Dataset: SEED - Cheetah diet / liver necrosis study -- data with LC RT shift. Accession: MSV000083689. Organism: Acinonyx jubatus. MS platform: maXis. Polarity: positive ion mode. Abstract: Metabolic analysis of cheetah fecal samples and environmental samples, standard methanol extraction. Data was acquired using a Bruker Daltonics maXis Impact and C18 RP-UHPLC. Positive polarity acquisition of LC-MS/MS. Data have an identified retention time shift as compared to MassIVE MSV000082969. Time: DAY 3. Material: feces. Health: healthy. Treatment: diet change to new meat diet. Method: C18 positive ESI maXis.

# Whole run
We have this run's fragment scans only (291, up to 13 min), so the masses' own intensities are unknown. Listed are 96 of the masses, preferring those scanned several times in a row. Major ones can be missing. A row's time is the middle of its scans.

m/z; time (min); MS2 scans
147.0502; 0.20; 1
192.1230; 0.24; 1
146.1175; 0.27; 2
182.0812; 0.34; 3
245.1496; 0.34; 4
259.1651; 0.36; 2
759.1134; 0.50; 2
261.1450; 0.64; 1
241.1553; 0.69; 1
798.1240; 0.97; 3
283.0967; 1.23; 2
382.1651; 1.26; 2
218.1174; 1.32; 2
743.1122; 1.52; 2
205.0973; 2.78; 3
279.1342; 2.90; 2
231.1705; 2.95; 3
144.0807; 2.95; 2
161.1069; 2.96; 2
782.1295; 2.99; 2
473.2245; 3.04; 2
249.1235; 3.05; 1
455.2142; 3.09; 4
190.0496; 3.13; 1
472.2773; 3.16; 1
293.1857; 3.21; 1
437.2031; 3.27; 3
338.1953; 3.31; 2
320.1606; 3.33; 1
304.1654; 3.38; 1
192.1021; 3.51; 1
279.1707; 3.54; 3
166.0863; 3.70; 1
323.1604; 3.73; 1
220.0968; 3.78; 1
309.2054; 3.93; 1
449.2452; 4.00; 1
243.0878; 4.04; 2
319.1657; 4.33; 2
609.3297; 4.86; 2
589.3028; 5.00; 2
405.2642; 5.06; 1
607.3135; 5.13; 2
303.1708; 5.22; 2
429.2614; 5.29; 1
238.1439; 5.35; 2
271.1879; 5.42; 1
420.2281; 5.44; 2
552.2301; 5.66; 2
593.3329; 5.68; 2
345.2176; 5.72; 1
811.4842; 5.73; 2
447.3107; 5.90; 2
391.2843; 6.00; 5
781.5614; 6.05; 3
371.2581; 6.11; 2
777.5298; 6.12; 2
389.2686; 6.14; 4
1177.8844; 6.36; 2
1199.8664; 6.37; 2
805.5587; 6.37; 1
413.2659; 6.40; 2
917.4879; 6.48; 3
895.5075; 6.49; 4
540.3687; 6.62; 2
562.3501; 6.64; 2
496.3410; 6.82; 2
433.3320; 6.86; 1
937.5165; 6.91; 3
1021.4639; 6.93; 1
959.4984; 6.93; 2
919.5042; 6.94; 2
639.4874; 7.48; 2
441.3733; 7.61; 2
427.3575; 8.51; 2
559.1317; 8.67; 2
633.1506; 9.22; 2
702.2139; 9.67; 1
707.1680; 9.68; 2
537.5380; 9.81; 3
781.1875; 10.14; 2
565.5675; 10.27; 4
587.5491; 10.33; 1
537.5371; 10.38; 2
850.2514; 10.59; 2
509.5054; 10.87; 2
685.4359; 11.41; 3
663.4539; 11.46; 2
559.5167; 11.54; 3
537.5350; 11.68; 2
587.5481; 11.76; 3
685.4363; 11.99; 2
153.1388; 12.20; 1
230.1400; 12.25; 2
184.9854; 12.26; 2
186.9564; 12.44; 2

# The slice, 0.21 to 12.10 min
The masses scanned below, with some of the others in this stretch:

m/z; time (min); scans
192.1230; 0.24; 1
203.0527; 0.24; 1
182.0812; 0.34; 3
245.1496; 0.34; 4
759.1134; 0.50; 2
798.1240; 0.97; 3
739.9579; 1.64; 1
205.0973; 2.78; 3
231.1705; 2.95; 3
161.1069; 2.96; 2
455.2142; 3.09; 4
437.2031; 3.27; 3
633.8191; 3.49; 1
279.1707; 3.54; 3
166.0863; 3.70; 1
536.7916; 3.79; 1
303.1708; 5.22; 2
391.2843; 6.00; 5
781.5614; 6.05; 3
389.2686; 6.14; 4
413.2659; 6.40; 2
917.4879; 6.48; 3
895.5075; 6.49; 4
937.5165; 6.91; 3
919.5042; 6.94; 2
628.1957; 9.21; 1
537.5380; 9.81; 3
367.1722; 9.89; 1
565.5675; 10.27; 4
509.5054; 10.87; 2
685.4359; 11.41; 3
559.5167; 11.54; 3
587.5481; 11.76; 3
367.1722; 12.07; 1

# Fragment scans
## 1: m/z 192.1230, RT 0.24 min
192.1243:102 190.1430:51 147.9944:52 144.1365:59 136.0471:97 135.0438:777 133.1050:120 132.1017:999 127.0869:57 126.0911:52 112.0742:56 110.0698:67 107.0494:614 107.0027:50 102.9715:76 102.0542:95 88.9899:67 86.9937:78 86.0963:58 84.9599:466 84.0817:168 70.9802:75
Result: Likely formula C8H17NO4 ([M+H]+, ion C8H18NO4+). Estimated probability 0.77.
Peak assignments:
  m/z 84.0817 C5H10N+
  m/z 86.0963 C5H12N+
  m/z 102.0542 C4H8NO2+
  m/z 107.0494 C7H7O+
  m/z 126.0911 C7H12NO+
  m/z 132.1017 C6H14NO2+
  m/z 192.1243 precursor

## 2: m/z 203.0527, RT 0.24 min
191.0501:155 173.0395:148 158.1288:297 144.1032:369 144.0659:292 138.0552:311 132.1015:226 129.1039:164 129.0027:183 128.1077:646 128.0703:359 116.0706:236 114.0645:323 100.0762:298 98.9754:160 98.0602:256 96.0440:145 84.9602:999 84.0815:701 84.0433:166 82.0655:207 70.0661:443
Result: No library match. No formula scored well. Low-mass fragments fit 138.0552 C7H8NO2+, 98.0602 C5H8NO+, 82.0655 C5H8N+.

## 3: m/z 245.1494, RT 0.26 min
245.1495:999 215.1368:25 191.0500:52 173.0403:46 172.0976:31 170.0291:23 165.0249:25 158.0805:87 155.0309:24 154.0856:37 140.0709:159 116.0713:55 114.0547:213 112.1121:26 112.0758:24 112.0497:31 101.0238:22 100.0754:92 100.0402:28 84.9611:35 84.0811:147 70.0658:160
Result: Ion formula C11H21N2O4+; adduct and structure open. Estimated probability 0.99.
Peak assignments:
  m/z 70.0658 C4H8N+
  m/z 84.0811 C5H10N+
  m/z 100.0402 C4H6NO2+
  m/z 100.0754 C5H10NO+
  m/z 101.0238 C4H5O3+
  m/z 112.0758 C6H10NO+
  m/z 112.1121 C7H14N+
  m/z 114.0547 C5H8NO2+
  m/z 116.0713 C5H10NO2+
  m/z 140.0709 C7H10NO2+
  m/z 154.0856 C8H12NO2+
  m/z 158.0805 C7H12NO3+
  m/z 172.0976 C8H14NO3+
  m/z 245.1495 precursor

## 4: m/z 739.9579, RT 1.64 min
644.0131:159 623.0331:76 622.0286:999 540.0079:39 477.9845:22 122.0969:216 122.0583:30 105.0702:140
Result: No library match. No formula scored well. Low-mass fragments fit 122.0969 C8H12N+, 105.0702 C8H9+.

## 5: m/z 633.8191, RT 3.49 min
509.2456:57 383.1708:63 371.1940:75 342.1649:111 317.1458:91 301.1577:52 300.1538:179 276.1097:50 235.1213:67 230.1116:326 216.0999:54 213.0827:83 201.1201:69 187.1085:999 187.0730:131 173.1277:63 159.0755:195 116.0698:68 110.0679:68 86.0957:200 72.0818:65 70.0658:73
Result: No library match. No formula scored well. Low-mass fragments fit 86.0957 C5H12N+, 70.0658 C4H8N+.

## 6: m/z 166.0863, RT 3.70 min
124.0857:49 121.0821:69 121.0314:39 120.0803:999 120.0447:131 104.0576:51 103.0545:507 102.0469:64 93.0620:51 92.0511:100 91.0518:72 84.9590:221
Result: Likely Phenylalanine, NC(Cc1ccccc1)C(=O)O or a close isomer (C9H11NO2, [M+H]+). Estimated probability 0.71. Class: Carboxylic acids and derivatives.
Peak assignments:
  m/z 103.0545 C8H7+
  m/z 120.0447 C7H6NO+
  m/z 120.0803 C8H10N+
Structure candidates for C9H11NO2 [M+H]+, most likely first:
  Phenylalanine, NC(Cc1ccccc1)C(=O)O (45%)
  not listed (55%)

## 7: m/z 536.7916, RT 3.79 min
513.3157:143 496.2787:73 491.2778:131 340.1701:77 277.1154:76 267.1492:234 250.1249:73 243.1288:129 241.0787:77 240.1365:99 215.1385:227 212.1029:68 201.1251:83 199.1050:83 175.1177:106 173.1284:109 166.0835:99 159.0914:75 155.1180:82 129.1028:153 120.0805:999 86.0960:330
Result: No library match. No formula scored well. Low-mass fragments fit 173.1284 C8H17N2O2+, 159.0914 C10H11N2+, 155.1180 C8H15N2O+, 129.1028 C6H13N2O+, 120.0805 C8H10N+, 86.0960 C5H12N+.

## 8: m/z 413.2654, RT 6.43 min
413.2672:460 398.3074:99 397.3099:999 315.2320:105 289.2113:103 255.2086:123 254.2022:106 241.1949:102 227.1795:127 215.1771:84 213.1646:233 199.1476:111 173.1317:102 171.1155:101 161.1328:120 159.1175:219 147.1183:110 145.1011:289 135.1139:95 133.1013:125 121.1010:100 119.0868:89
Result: Likely formula C24H38O4 ([M+Na]+, ion C24H38NaO4+). Estimated probability 0.74. Class: Steroids and steroid derivatives.
Peak assignments:
  m/z 121.1010 C9H13+
  m/z 133.1013 C10H13+
  m/z 145.1011 C11H13+
  m/z 159.1175 C12H15+
  m/z 161.1328 C12H17+
  m/z 173.1317 C13H17+
  m/z 199.1476 C15H19+
  m/z 213.1646 C16H21+
  m/z 227.1795 C17H23+
  m/z 241.1949 C18H25+
  m/z 254.2022 C19H26+•
  m/z 315.2320 C21H31O2+
  m/z 413.2672 precursor
Structure candidates for C24H38O4 [M+Na]+, most likely first:
  Apocholic acid, CC(CCC(=O)O)C1CCC2=C3CCC4CC(O)CCC4(C)C3CC(O)C21C (29%)
  7alpha,12alpha-Dihydroxy-5beta-chol-2-en-24-oic Acid, CC(CCC(=O)O)C1CCC2C3C(O)CC4CC=CCC4(C)C3CC(O)C12C (5%)
  not listed (66%)

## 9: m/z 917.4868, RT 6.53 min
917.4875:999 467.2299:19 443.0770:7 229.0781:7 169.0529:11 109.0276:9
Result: Ion formula probably C47H74NaO16+. A better scan would help confirm this.

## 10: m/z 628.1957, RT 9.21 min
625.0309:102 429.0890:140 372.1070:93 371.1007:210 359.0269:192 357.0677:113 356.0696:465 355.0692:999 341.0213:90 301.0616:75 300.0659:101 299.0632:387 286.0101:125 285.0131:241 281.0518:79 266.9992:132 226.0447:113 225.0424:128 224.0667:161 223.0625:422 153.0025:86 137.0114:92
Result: Reads as siloxane background ion. Estimated probability 0.95.

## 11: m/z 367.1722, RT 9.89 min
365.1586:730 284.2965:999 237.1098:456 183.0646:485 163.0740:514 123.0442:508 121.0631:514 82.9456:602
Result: Ion formula probably C17H28NaO7+. This spectrum alone may not be enough to confirm it.

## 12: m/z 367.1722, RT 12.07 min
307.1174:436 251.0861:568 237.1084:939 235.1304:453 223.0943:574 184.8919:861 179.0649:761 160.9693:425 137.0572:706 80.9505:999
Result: Ion formula probably C17H28NaO7+. A better scan would help confirm this.

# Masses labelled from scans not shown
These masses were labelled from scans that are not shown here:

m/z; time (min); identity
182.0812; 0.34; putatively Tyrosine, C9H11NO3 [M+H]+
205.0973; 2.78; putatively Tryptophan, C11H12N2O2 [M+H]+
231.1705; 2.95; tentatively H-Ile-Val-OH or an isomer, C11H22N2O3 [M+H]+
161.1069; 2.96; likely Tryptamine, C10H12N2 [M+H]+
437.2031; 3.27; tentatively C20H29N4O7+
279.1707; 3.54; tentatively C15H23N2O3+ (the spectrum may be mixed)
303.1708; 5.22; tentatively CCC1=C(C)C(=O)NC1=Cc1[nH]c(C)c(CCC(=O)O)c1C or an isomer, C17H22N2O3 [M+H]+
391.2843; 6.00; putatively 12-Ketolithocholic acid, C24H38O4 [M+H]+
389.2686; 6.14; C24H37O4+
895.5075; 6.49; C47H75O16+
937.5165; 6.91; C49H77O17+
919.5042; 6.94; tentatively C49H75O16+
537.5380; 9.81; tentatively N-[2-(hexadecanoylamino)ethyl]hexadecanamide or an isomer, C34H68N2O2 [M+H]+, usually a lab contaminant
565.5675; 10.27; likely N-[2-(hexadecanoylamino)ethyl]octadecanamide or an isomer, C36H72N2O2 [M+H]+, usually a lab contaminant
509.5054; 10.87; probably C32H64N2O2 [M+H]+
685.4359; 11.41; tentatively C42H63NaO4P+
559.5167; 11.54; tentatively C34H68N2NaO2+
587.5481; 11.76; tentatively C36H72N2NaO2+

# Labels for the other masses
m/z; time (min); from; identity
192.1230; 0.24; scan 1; probably C8H17NO4 [M+H]+
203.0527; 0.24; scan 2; unknown
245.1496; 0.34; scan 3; C11H21N2O4+
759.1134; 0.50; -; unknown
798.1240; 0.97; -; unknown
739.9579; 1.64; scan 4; unknown
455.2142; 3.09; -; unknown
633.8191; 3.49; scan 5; unknown
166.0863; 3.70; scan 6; likely Phenylalanine or an isomer, C9H11NO2 [M+H]+
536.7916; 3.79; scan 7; unknown
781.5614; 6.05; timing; probably [2M+H]+ of the molecule that gives 391.2843 (putatively 12-Ketolithocholic acid)
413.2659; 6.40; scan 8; probably C24H38O4 [M+Na]+
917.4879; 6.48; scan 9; tentatively C47H74NaO16+
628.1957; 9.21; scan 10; probably a siloxane background ion
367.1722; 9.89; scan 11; tentatively C17H28NaO7+
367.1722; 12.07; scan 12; tentatively C17H28NaO7+

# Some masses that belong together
- At 6.00 min, 2 masses probably come from one molecule, putatively 12-Ketolithocholic acid (C24H38O4): 391.2843 [M+H]+ and 781.5614 [2M+H]+.